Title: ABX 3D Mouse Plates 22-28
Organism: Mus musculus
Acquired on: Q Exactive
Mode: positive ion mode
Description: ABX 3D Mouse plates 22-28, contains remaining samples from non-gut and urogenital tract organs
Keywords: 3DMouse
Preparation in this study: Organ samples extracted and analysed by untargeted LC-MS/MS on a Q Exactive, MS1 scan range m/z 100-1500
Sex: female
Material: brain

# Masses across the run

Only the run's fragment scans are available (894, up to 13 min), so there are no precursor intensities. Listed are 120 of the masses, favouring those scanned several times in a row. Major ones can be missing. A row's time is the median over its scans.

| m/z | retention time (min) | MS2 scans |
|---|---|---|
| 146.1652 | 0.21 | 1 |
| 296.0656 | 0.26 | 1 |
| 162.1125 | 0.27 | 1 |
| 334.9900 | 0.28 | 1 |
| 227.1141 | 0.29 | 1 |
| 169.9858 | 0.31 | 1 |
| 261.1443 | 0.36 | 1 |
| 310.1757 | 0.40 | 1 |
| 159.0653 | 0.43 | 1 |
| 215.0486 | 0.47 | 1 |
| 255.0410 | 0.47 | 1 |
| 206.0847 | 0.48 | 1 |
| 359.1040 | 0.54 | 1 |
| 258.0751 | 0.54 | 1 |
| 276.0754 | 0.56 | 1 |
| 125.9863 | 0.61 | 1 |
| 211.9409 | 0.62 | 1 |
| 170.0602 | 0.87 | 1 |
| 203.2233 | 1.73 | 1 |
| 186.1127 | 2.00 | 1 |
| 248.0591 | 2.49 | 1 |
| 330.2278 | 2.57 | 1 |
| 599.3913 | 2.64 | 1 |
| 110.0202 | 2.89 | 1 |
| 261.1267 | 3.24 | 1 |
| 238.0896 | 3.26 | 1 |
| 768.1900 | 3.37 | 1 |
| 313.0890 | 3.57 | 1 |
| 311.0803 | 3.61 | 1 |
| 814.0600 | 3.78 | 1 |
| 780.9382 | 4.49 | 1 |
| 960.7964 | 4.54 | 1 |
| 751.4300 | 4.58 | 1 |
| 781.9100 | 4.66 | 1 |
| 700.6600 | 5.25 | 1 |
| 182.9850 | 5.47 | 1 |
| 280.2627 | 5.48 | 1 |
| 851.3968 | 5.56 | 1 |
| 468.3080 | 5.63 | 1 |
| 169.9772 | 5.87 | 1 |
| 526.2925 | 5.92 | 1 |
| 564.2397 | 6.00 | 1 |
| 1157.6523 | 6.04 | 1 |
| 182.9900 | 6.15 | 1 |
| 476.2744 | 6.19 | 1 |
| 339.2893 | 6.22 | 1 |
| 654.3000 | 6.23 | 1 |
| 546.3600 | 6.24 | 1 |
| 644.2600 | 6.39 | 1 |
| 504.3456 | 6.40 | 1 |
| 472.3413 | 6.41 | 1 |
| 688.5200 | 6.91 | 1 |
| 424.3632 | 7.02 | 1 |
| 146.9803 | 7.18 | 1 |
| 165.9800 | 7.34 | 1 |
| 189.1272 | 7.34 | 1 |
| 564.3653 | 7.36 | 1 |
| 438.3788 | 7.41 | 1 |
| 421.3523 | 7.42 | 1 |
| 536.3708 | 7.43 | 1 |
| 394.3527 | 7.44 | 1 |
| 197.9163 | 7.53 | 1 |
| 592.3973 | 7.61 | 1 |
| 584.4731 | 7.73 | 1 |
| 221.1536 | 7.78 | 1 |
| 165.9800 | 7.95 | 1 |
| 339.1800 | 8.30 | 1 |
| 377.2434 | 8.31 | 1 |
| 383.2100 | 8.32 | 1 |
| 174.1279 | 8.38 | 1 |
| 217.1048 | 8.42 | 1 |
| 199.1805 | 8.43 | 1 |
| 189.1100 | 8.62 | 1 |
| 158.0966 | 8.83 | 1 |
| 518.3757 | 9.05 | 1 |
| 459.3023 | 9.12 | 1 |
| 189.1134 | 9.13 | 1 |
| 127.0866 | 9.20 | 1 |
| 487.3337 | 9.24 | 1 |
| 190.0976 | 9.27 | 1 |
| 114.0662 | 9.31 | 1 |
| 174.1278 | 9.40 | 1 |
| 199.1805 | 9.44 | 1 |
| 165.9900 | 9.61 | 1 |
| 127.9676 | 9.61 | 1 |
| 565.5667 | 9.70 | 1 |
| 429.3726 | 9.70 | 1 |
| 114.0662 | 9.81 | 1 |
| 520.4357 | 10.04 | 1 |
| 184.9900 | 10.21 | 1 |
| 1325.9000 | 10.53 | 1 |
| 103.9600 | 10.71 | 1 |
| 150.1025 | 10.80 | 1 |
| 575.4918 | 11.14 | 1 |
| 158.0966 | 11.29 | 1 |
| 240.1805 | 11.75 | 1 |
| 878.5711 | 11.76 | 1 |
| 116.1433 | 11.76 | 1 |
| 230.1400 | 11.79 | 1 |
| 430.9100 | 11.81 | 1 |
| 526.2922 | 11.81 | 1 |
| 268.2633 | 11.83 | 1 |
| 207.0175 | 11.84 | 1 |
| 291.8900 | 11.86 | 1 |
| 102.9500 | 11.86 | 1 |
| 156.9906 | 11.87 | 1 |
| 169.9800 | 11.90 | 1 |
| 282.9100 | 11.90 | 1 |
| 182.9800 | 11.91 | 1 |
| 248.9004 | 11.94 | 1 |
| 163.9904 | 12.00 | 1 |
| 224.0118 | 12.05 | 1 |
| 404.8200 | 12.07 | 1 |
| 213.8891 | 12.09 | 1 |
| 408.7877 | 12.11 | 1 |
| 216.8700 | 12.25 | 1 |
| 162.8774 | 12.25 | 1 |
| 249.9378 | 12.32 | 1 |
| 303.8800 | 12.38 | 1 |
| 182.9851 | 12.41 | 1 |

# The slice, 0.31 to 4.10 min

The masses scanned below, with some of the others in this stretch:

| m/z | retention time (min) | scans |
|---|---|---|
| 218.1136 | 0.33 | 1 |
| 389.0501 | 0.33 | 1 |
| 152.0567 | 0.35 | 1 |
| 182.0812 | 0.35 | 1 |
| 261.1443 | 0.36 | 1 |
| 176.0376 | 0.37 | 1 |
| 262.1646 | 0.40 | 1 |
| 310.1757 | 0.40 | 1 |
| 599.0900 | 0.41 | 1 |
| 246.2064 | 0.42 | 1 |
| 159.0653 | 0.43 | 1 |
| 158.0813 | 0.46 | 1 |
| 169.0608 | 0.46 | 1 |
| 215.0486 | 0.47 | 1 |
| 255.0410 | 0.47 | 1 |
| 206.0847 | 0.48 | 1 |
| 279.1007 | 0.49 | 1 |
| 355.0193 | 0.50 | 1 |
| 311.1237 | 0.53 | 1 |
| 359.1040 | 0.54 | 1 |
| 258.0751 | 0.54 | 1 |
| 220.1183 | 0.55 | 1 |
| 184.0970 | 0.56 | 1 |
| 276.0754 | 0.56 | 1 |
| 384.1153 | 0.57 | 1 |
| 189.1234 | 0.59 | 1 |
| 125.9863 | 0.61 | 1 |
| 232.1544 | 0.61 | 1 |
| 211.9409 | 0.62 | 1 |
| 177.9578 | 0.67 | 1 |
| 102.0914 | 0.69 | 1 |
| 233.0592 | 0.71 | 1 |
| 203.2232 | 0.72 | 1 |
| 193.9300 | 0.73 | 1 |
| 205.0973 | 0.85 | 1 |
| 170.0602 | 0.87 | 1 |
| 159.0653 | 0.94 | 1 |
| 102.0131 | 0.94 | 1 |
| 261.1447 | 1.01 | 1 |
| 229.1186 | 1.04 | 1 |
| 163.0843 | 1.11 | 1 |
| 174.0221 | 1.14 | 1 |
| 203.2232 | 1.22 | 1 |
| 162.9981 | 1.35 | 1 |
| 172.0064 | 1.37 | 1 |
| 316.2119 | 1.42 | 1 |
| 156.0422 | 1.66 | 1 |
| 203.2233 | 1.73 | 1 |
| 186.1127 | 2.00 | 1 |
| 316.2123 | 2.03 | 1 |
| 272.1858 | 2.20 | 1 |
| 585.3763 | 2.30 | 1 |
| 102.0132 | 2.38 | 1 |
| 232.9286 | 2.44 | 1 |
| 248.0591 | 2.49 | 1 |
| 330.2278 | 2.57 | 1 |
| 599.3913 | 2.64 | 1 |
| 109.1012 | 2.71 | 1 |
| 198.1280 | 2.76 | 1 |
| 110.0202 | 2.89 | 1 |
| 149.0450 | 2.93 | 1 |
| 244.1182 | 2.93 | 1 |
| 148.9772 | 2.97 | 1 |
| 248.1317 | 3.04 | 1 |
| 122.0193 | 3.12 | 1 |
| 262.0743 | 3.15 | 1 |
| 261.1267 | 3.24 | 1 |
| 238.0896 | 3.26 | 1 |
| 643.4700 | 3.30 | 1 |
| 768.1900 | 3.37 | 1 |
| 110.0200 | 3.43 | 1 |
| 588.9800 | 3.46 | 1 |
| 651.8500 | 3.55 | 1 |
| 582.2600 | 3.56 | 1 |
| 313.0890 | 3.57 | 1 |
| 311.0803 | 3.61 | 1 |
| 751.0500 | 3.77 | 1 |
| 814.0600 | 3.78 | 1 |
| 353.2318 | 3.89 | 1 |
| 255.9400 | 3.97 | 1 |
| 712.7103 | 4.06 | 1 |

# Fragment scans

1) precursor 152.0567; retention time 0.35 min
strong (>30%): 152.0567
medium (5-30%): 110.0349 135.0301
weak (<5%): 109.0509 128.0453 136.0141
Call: Composition C5H6N5O+; not identified further. Estimated probability 1.00. Likely class: Imidazopyrimidines.
Peak assignments:
  152.0567 C5H6N5O+ precursor
  135.0301 C5H3N4O+ (loss of NH3)
  110.0349 C4H4N3O+ (loss of CH2N2)
  109.0509 C4H5N4+ (loss of HNCO)

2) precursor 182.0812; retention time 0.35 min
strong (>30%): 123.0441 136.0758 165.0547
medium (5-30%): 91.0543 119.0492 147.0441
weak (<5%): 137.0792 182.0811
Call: Putatively Tyrosine (C9H11NO3, [M+H]+): NC(Cc1ccc(O)cc1)C(=O)O. (Carboxylic acids and derivatives).
Peak assignments:
  182.0811 C9H12NO3+ precursor
  165.0547 C9H9O3+ (loss of NH3)
  147.0441 C9H7O2+ (loss of H2O + NH3)
  136.0758 C8H10NO+ (loss of CH2O2)
  123.0441 C7H7O2+ (loss of C2H5NO)
  119.0492 C8H7O+ (loss of CH5NO2)
  91.0543 C7H7+ (loss of C2H5NO3)

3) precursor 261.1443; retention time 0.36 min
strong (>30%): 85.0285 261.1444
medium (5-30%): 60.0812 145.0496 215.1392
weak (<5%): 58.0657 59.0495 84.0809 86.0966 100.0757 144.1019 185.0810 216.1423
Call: Composition C11H21N2O5+; not identified further. Estimated probability 1.00.
Peak assignments:
  261.1444 C11H21N2O5+ precursor
  215.1392 C10H19N2O3+ (loss of CH2O2)
  145.0496 C6H9O4+
  144.1019 C7H14NO2+
  100.0757 C5H10NO+
  86.0966 C5H12N+
  85.0285 C4H5O2+
  60.0812 C3H10N+

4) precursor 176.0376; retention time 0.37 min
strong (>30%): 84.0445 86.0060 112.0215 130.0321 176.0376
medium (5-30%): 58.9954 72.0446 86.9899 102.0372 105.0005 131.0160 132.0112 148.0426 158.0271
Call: Composition C6H10NO3S+; not identified further. Estimated probability 1.00. Likely class: Carboxylic acids and derivatives.
Peak assignments:
  176.0376 C6H10NO3S+ precursor
  158.0271 C6H8NO2S+ (loss of H2O)
  148.0426 C5H10NO2S+ (loss of CO)
  132.0112 C4H6NO2S+ (loss of C2H4O)
  131.0160 C5H7O2S+ (loss of CH3NO)
  130.0321 C5H8NOS+ (loss of CH2O2)
  112.0215 C5H6NS+ (loss of CH2O2 + H2O)
  105.0005 C3H5O2S+ (loss of C3H5NO)
  102.0372 C4H8NS+ (loss of C2H2O3)
  86.9899 C3H3OS+ (loss of C3H7NO2)
  86.0060 C3H4NS+ (loss of C3H6O3)
  84.0445 C4H6NO+ (loss of C2H4O2S)
  72.0446 C3H6NO+
  58.9954 C2H3S+
Structure candidates, most likely first:
  2-acetyl-1,3-thiazolidine-4-carboxylic acid, CC(=O)C1NC(C(=O)O)CS1 as [M+H]+: 35%
  2-(1,2-dihydroxyethyl)-1,3-thiazolidine-4-carboxylic acid, O=C(O)C1CSC(C(O)CO)N1 as [M+H-H2O]+: 4%
  O=CCC1NC(C(=O)O)CS1 as [M+H]+ (in silico): 3%
  something else: 58%

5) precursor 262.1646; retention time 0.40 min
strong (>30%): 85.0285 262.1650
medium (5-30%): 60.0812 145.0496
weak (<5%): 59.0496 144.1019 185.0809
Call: Lipid: CAR 5:0;O (C12H23NO5, [M+H]+). The places of the oxygens and of any double bond are not determined.
Peak assignments:
  262.1650 C12H24NO5+ precursor
  185.0809 C9H13O4+
  145.0496 C6H9O4+
  85.0285 C4H5O2+
  60.0812 C3H10N+
  59.0496 C3H7O+

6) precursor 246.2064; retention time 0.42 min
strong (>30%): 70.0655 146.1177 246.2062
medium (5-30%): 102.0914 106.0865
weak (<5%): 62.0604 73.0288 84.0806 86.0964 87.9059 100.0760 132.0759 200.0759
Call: Composition C13H28NO3+; not identified further. Estimated probability 0.99.
Peak assignments:
  246.2062 C13H28NO3+ precursor
  146.1177 C7H16NO2+
  106.0865 C4H12NO2+
  102.0914 C5H12NO+
  100.0760 C5H10NO+
  86.0964 C5H12N+
  84.0806 C5H10N+
  73.0288 C3H5O2+
  70.0655 C4H8N+
  62.0604 C2H8NO+
Structure candidates for C13H27NO3 [M+H]+, most likely first:
  CC1(C)CC(O)CC(C)(C)N1CCOCCO (in silico): 17%
  something else: 83%

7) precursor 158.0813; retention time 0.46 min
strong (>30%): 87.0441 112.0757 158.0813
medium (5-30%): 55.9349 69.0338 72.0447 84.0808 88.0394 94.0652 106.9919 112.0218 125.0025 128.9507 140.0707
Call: Composition C7H12NO3+; not identified further. Estimated probability 0.94.
Peak assignments:
  158.0813 C7H12NO3+ precursor
  140.0707 C7H10NO2+ (loss of H2O)
  112.0757 C6H10NO+ (loss of CH2O2)
  94.0652 C6H8N+ (loss of CH2O2 + H2O)
  88.0394 C3H6NO2+ (loss of C4H6O)
  87.0441 C4H7O2+ (loss of C3H5NO)
  84.0808 C5H10N+ (loss of C2H2O3)
  72.0447 C3H6NO+ (loss of C4H6O2)
  69.0338 C4H5O+ (loss of C3H7NO2)

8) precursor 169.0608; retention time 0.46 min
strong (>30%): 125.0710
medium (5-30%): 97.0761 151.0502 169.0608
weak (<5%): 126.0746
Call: Composition C7H9N2O3+; not identified further. Estimated probability 1.00.
Peak assignments:
  169.0608 C7H9N2O3+ precursor
  151.0502 C7H7N2O2+ (loss of H2O)
  125.0710 C6H9N2O+ (loss of CO2)
  97.0761 C5H9N2+ (loss of C2O3)

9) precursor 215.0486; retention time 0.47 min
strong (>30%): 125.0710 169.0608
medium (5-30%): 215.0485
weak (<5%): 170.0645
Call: Best ion formula, uncertain: C8H11N2O3S+. Estimated probability 0.80.
Peak assignments:
  215.0485 C8H11N2O3S+ precursor
  169.0608 C7H9N2O3+ (loss of CH2S)
  125.0710 C6H9N2O+ (loss of C2H2O2S)

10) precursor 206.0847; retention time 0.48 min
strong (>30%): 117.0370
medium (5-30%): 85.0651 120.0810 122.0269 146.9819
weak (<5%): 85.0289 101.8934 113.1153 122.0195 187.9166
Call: C8H16NO3S+; most likely C8H15NO3S as [M+H]+. No structure assigned. Estimated probability 0.77. Likely class: Carboxylic acids and derivatives.
Peak assignments:
  122.0269 C3H8NO2S+ (loss of C5H8O)
  120.0810 C8H10N+
  117.0370 C5H9OS+ (loss of C3H7NO2)
  85.0651 C5H9O+

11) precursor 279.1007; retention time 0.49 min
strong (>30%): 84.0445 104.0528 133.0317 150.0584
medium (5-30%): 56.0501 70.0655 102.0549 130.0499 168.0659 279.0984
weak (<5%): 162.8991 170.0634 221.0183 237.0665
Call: Neutral formula C10H18N2O5S ([M+H]+); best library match gamma-Glutamylmethionine, SMILES CSCCC(NC(=O)CCC(N)C(=O)O)C(=O)O. (Carboxylic acids and derivatives).
Peak assignments:
  279.0984 C10H19N2O5S+ precursor
  170.0634 C8H12NOS+
  168.0659 C8H10NO3+
  150.0584 C5H12NO2S+ (*NC(CCSC)C(=O)O)
  133.0317 C5H9O2S+ (*C(CCSC)C(=O)O)
  130.0499 C5H8NO3+ (*C(=O)CCC(N)C(=O)O)
  104.0528 C4H10NS+
  102.0549 C4H8NO2+ (*CCC(N)C(=O)O)
  84.0445 C4H6NO+
  56.0501 C3H6N+

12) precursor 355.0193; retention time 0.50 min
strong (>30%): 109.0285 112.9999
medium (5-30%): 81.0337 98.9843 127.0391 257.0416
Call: Level 3: related to the [M+H]+ ion of Inositol 3,4-bisphosphate, O=P(O)(O)OC1C(O)C(O)C(O)C(O)C1OP(=O)(O)O, with +CH2 (+14.0157 Da). That gives C7H16O12P2 ([M+H]+). Treat the relationship as a lead only.
Peak assignments:
  257.0416 C7H14O8P+ (loss of H3PO4)
  127.0391 C6H7O3+
  112.9999 CH6O4P+
  109.0285 C6H5O2+
  98.9843 H4O4P+
  81.0337 C5H5O+

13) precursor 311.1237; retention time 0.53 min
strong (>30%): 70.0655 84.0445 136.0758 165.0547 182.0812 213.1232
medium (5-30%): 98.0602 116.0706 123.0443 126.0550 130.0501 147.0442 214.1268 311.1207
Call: [M+H]+ of C14H18N2O6. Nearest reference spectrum Glutamyltyrosine, NC(CCC(O)=NC(Cc1ccc(O)cc1)C(=O)O)C(=O)O; the fit is partial, so an isomer is as likely. (Organic acids and derivatives > Carboxylic acids and derivatives).
Peak assignments:
  311.1207 C14H19N2O6+ precursor
  182.0812 C9H12NO3+
  165.0547 C9H9O3+
  147.0442 C9H7O2+
  136.0758 C8H10NO+
  130.0501 C5H8NO3+
  123.0443 C7H7O2+
  84.0445 C4H6NO+

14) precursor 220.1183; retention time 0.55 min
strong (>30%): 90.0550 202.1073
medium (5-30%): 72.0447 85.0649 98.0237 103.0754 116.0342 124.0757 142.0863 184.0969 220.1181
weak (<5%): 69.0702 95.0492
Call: C9H17NO5, seen as [M+H]+. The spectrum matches pantothenic acid, CC(C)(CO)C(O)C(=O)NCCC(=O)O (MSI level 2). Belongs to Organooxygen compounds.
Peak assignments:
  220.1181 C9H18NO5+ precursor
  202.1073 C9H16NO4+ (loss of H2O)
  184.0969 C9H14NO3+ (loss of 2 H2O)
  142.0863 C7H12NO2+ (loss of C2H6O3)
  124.0757 C7H10NO+
  116.0342 C4H6NO3+ (*C(=O)NCCC(=O)O)
  103.0754 C5H11O2+ (*C(O)C(C)(C)CO)
  98.0237 C4H4NO2+
  95.0492 C6H7O+
  90.0550 C3H8NO2+
  85.0649 C5H9O+
  72.0447 C3H6NO+
  69.0702 C5H9+

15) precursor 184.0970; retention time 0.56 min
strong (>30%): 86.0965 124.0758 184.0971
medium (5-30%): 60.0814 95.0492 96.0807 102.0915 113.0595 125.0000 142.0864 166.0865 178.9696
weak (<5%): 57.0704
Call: Elutes with scan 14, and together they fit one molecule, C9H17NO5, as [M+H]+ there and [M+H-2H2O]+ here. That would make the ion C9H14NO3+.
Peak assignments:
  184.0971 C9H14NO3+ precursor
  166.0865 C9H12NO2+ (loss of H2O)
  142.0864 C7H12NO2+ (loss of C2H2O)
  124.0758 C7H10NO+ (loss of C2H4O2)
  113.0595 C6H9O2+ (loss of C3H5NO)
  102.0915 C5H12NO+ (loss of C4H2O2)
  96.0807 C6H10N+ (loss of C3H4O3)
  95.0492 C6H7O+ (loss of C3H7NO2)
  86.0965 C5H12N+ (loss of C4H2O3)
  60.0814 C3H10N+

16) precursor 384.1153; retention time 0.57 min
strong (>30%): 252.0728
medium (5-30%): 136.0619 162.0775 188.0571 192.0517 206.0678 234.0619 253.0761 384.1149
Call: [M+H]+, C14H17N5O8, O=C(O)CC(Nc1ncnc2c1ncn2C1OC(CO)C(O)C1O)C(=O)O, S-N6-succinyladenosine [level 2]. Class: Nucleosides, nucleotides, and analogues > Purine nucleosides.
Peak assignments:
  384.1149 C14H18N5O8+ precursor
  252.0728 C9H10N5O4+ (*n1cnc2c(NC(CC(=O)O)C(=O)O)ncnc21)
  206.0678 C8H8N5O2+
  192.0517 C7H6N5O2+
  188.0571 C8H6N5O+
  162.0775 C7H8N5+
  136.0619 C5H6N5+ protonated adenine

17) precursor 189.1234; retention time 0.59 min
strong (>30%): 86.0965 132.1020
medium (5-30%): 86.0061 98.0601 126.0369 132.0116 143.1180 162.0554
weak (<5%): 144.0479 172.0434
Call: C8H17N2O3+; most likely C8H16N2O3 as [M+H]+. No structure assigned. Estimated probability 1.00. Likely class: Carboxylic acids and derivatives.
Peak assignments:
  143.1180 C7H15N2O+ (loss of CH2O2)
  132.1020 C6H14NO2+ (loss of C2H3NO)
  98.0601 C5H8NO+ (loss of C3H9NO2)
  86.0965 C5H12N+
Structure candidates for C8H16N2O3 [M+H]+, most likely first:
  Gly-Leu, CC(C)CC(NC(=O)CN)C(=O)O: 40%
  Gly-Ile, CCC(C)C(NC(=O)CN)C(=O)O: 6%
  something else: 54%

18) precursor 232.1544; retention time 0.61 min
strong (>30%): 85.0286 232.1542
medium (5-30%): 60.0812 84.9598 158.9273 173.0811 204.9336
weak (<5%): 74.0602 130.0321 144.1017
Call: Fragments are those of a acylcarnitine. Mass fits CAR 4:0, C11H21NO4, as [M+H]+.
Peak assignments:
  232.1542 C11H22NO4+ precursor
  173.0811 C8H13O4+ (loss of C3H9N)
  85.0286 C4H5O2+
  60.0812 C3H10N+

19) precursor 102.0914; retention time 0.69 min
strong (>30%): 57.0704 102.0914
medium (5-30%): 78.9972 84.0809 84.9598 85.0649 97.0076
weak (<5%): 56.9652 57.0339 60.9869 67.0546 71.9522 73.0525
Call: Composition C5H12NO+; not identified further. May be an in-source fragment. Estimated probability 1.00.
Peak assignments:
  102.0914 C5H12NO+ precursor
  85.0649 C5H9O+ (loss of NH3)
  84.0809 C5H10N+ (loss of H2O)
  67.0546 C5H7+ (loss of H2O + NH3)
  57.0704 C4H9+ (loss of CH3NO)
  57.0339 C3H5O+ (loss of C2H7N)

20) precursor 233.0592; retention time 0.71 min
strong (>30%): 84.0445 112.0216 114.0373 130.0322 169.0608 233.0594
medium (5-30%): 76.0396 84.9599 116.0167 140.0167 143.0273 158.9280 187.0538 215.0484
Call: Composition C8H13N2O4S+; not identified further. Estimated probability 0.99. Likely class: Carboxylic acids and derivatives.
Peak assignments:
  233.0594 C8H13N2O4S+ precursor
  215.0484 C8H11N2O3S+ (loss of H2O)
  187.0538 C7H11N2O2S+ (loss of CH2O2)
  169.0608 C7H9N2O3+ (loss of CH4OS)
  143.0273 C5H7N2OS+ (loss of C3H6O3)
  140.0167 C6H6NOS+ (loss of C2H7NO3)
  130.0322 C5H8NOS+
  116.0167 C4H6NOS+
  114.0373 C5H8NS+
  112.0216 C5H6NS+
  84.0445 C4H6NO+
  76.0396 C2H6NO2+

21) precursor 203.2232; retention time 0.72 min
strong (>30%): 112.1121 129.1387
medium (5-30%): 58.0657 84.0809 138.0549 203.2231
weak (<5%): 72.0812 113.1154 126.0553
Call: [M+H]+, C10H26N4, NCCCNCCCCNCCCN, Spermine [level 2] No standard was run, so an isomer is possible. Compound class: Organic nitrogen compounds > Organonitrogen compounds.
Peak assignments:
  203.2231 C10H27N4+ precursor
  129.1387 C7H17N2+ (*CCCCNCCCN)
  84.0809 C5H10N+
  72.0812 C4H10N+
  58.0657 C3H8N+

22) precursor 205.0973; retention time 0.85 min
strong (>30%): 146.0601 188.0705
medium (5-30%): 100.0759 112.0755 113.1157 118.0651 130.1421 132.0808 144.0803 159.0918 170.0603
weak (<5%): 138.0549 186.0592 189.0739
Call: Tryptophan, C11H12N2O2, [M+H]+, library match (level 2). SMILES NC(Cc1c[nH]c2ccccc12)C(=O)O Alternative with the same formula: O=C(O)CNCc1c[nH]c2ccccc12. (Organoheterocyclic compounds > Indoles and derivatives).
Peak assignments:
  188.0705 C11H10NO2+ (loss of NH3)
  170.0603 C11H8NO+ (loss of H2O + NH3)
  159.0918 C10H11N2+ (loss of CH2O2)
  146.0601 C9H8NO+ (loss of C2H5NO)
  144.0803 C10H10N+ (loss of CH3NO2)
  132.0808 C9H10N+ (loss of C2H3NO2)
  118.0651 C8H8N+ (loss of C3H5NO2)

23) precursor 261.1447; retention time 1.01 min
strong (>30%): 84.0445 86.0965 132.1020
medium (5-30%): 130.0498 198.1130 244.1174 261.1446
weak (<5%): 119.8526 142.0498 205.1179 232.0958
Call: Putatively gamma-Glutamylleucine (C11H20N2O5, [M+H]+): C(C)(C)CC(N=C(O)CCC(N)C(=O)O)C(=O)O Stereochemistry is not determined. Class: Organic acids and derivatives / Carboxylic acids and derivatives.
Peak assignments:
  261.1446 C11H21N2O5+ precursor
  244.1174 C11H18NO5+ (loss of NH3)
  198.1130 C10H16NO3+ (loss of CH5NO2)
  142.0498 C6H8NO3+
  132.1020 C6H14NO2+
  130.0498 C5H8NO3+
  86.0965 C5H12N+
  84.0445 C4H6NO+

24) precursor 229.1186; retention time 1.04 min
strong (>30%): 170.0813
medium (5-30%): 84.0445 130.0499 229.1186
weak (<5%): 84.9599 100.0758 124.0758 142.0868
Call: Composition C10H17N2O4+; not identified further. Estimated probability 0.94. Likely class: Carboxylic acids and derivatives.
Peak assignments:
  229.1186 C10H17N2O4+ precursor
  170.0813 C8H12NO3+ (loss of C2H5NO)
  130.0499 C5H8NO3+ (loss of C5H9NO)
  124.0758 C7H10NO+
  100.0758 C5H10NO+
  84.0445 C4H6NO+

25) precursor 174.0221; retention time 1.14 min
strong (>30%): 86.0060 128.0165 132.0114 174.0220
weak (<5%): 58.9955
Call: C6H8NO3S+; most likely C6H7NO3S as [M+H]+. No structure assigned. Estimated probability 0.78.
Peak assignments:
  174.0220 C6H8NO3S+ precursor
  132.0114 C4H6NO2S+ (loss of C2H2O)
  128.0165 C5H6NOS+ (loss of CH2O2)
  86.0060 C3H4NS+ (loss of C3H4O3)
Structure candidates for C6H7NO3S [M+H]+, most likely first:
  CC(=O)C1=NC(C(=O)O)CS1 (in silico): 21%
  7-oxo-4-thia-1-azabicyclo[3.2.0]heptane-2-carboxylic acid, O=C(O)C1CSC2CC(=O)N21: 7%
  something else: 72%

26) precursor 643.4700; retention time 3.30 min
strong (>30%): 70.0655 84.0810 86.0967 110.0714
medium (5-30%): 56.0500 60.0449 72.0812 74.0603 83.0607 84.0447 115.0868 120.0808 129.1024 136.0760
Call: By mass alone: 136.0760 C8H10NO+, 129.1024 C6H13N2O+, 120.0808 C8H10N+, 115.0868 C5H11N2O+, 110.0714 C5H8N3+, 86.0967 C5H12N+, 84.0810 C5H10N+, 84.0447 C4H6NO+, 83.0607 C4H7N2+, 74.0603 C3H8NO+, 72.0812 C4H10N+, 70.0655 C4H8N+, 60.0449 C2H6NO+, 56.0500 C3H6N+. Often a marker: 136.0760 (tyrosine immonium), 120.0808 (phenylalanine immonium), 110.0714 (histidine immonium); isomers are possible.

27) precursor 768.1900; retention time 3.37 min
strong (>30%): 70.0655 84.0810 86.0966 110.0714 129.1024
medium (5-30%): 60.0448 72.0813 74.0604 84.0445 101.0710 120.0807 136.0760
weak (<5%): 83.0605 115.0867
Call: By mass alone: 136.0760 C8H10NO+, 129.1024 C6H13N2O+, 120.0807 C8H10N+, 110.0714 C5H8N3+, 101.0710 C4H9N2O+, 86.0966 C5H12N+, 84.0810 C5H10N+, 84.0445 C4H6NO+, 74.0604 C3H8NO+, 72.0813 C4H10N+, 70.0655 C4H8N+, 60.0448 C2H6NO+. Often a marker: 136.0760 (tyrosine immonium), 110.0714 (histidine immonium), 86.0966 (leucine or isoleucine immonium); isomers are possible.

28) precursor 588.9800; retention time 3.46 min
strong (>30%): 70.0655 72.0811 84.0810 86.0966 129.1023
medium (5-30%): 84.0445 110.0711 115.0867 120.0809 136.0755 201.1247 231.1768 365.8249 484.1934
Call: By mass alone: 136.0755 C8H10NO+, 129.1023 C6H13N2O+, 120.0809 C8H10N+, 115.0867 C5H11N2O+, 110.0711 C5H8N3+, 86.0966 C5H12N+, 84.0810 C5H10N+, 84.0445 C4H6NO+, 72.0811 C4H10N+, 70.0655 C4H8N+. Often a marker: 86.0966 (leucine or isoleucine immonium), 84.0810 (lysine or pipecolate immonium), 84.0445 (glutamate or glutamine fragment); isomers are possible.

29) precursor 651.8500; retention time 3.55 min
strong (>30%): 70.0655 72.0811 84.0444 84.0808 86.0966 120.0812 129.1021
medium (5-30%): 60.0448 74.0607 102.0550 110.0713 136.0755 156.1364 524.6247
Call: By mass alone: 136.0755 C8H10NO+, 129.1021 C6H13N2O+, 120.0812 C8H10N+, 110.0713 C5H8N3+, 102.0550 C4H8NO2+, 86.0966 C5H12N+, 84.0808 C5H10N+, 84.0444 C4H6NO+, 72.0811 C4H10N+, 70.0655 C4H8N+, 60.0448 C2H6NO+. Often a marker: 120.0812 (phenylalanine immonium), 110.0713 (histidine immonium), 86.0966 (leucine or isoleucine immonium); isomers are possible.

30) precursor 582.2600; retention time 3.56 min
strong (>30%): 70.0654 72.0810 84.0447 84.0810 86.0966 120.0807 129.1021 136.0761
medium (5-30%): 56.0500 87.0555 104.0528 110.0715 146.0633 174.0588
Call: By mass alone: 136.0761 C8H10NO+, 129.1021 C6H13N2O+, 120.0807 C8H10N+, 110.0715 C5H8N3+, 87.0555 C3H7N2O+, 86.0966 C5H12N+, 84.0810 C5H10N+, 84.0447 C4H6NO+, 72.0810 C4H10N+, 70.0654 C4H8N+, 56.0500 C3H6N+. Often a marker: 136.0761 (tyrosine immonium), 120.0807 (phenylalanine immonium), 110.0715 (histidine immonium); isomers are possible.

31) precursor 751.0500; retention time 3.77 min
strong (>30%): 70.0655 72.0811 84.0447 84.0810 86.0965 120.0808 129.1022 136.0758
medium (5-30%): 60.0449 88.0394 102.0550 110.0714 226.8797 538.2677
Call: By mass alone: 136.0758 C8H10NO+, 129.1022 C6H13N2O+, 120.0808 C8H10N+, 110.0714 C5H8N3+, 102.0550 C4H8NO2+, 88.0394 C3H6NO2+, 86.0965 C5H12N+, 84.0810 C5H10N+, 84.0447 C4H6NO+, 72.0811 C4H10N+, 70.0655 C4H8N+, 60.0449 C2H6NO+. Often a marker: 136.0758 (tyrosine immonium), 120.0808 (phenylalanine immonium), 110.0714 (histidine immonium); isomers are possible.

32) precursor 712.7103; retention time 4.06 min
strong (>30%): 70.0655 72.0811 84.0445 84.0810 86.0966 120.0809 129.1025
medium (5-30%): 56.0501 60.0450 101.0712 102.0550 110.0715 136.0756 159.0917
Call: By mass alone: 159.0917 C10H11N2+, 136.0756 C8H10NO+, 129.1025 C6H13N2O+, 120.0809 C8H10N+, 110.0715 C5H8N3+, 102.0550 C4H8NO2+, 101.0712 C4H9N2O+, 86.0966 C5H12N+, 84.0810 C5H10N+, 84.0445 C4H6NO+, 72.0811 C4H10N+, 70.0655 C4H8N+, 60.0450 C2H6NO+. Often a marker: 136.0756 (tyrosine immonium), 120.0809 (phenylalanine immonium), 110.0715 (histidine immonium); isomers are possible.

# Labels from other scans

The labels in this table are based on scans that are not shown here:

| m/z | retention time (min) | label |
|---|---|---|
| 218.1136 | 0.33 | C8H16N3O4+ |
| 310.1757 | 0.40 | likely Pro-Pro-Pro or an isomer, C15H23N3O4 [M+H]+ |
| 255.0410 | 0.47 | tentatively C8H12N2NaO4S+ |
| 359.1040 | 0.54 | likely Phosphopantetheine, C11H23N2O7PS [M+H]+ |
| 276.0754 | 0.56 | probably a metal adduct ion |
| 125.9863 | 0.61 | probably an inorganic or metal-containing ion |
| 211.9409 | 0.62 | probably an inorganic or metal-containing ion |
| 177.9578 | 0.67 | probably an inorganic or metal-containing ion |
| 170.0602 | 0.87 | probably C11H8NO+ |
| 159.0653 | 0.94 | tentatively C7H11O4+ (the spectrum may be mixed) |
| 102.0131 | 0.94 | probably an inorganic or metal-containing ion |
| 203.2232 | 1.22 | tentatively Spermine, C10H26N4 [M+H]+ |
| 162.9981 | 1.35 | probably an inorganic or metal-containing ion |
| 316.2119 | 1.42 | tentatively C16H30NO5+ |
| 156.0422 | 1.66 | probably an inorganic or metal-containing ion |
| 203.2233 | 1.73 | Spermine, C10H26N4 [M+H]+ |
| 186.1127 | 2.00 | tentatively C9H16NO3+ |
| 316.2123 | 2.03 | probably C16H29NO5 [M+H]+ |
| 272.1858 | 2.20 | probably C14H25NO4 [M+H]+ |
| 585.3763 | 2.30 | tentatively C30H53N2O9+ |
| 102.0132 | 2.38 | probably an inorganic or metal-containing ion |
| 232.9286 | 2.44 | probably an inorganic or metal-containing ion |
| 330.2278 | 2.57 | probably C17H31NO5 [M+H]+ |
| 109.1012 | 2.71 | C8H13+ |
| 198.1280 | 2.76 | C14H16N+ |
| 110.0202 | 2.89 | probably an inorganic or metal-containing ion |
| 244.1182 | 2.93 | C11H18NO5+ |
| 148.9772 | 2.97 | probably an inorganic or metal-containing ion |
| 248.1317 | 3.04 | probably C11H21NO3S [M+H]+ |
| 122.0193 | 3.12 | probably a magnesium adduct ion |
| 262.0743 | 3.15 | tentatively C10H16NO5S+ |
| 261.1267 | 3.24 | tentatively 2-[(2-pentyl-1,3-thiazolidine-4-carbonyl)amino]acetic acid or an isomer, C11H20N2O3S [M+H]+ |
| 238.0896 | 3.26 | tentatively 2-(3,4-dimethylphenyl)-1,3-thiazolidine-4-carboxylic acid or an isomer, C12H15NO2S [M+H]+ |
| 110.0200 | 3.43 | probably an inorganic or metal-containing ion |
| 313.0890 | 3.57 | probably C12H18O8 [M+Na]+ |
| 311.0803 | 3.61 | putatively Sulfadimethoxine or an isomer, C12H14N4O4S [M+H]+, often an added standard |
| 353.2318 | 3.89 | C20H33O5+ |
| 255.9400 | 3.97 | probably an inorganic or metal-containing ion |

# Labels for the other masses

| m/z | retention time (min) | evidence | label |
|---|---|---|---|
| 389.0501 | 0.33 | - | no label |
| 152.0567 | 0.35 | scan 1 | C5H6N5O+ |
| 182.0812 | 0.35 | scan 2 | putatively Tyrosine, C9H11NO3 [M+H]+ |
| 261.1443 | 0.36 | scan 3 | C11H21N2O5+ |
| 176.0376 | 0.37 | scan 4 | C6H10NO3S+ |
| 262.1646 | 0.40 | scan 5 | CAR 5:0;O, C12H23NO5 [M+H]+ |
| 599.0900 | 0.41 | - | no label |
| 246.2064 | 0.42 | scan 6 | C13H28NO3+ |
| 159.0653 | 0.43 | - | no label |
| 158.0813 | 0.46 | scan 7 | C7H12NO3+ |
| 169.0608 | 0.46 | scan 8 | C7H9N2O3+ |
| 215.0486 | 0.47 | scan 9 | tentatively C8H11N2O3S+ |
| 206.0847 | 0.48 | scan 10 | probably C8H15NO3S [M+H]+ |
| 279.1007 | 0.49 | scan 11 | putatively gamma-Glutamylmethionine, C10H18N2O5S [M+H]+ |
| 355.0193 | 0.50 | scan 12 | probably C7H16O12P2 [M+H]+ |
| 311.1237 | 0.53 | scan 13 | tentatively Glutamyltyrosine or an isomer, C14H18N2O6 [M+H]+ |
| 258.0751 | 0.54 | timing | probably [M+K]+ of the molecule that gives 220.1183 (putatively pantothenic acid) |
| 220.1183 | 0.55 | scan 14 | putatively pantothenic acid, C9H17NO5 [M+H]+ |
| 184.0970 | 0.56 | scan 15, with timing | probably [M+H-2H2O]+ of the molecule that gives 220.1183 (putatively pantothenic acid) |
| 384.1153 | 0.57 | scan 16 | putatively S-N6-succinyladenosine, C14H17N5O8 [M+H]+ |
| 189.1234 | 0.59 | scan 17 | probably C8H16N2O3 [M+H]+ |
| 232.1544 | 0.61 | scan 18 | CAR 4:0, C11H21NO4 [M+H]+ |
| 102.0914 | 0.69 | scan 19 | C5H12NO+ |
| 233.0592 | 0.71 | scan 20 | C8H13N2O4S+ |
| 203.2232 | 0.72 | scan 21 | putatively Spermine, C10H26N4 [M+H]+ |
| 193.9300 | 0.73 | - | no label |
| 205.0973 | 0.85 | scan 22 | putatively Tryptophan or an isomer, C11H12N2O2 [M+H]+ |
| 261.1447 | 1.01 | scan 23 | putatively gamma-Glutamylleucine or an isomer, C11H20N2O5 [M+H]+ |
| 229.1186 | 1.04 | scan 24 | C10H17N2O4+ |
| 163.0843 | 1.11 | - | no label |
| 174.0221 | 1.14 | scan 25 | probably C6H7NO3S [M+H]+ |
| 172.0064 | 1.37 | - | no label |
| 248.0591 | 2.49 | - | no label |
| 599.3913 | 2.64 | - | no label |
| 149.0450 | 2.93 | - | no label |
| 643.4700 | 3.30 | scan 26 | no label |
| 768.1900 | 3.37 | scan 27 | no label |
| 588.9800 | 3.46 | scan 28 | no label |
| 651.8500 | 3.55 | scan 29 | no label |
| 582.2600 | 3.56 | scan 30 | no label |
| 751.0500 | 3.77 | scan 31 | no label |
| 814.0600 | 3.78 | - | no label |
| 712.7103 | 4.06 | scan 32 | no label |

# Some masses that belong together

- At 0.55 min, 3 masses probably come from one molecule, putatively pantothenic acid (C9H17NO5): 220.1183 [M+H]+, 258.0751 [M+K]+ and 184.0970 [M+H-2H2O]+.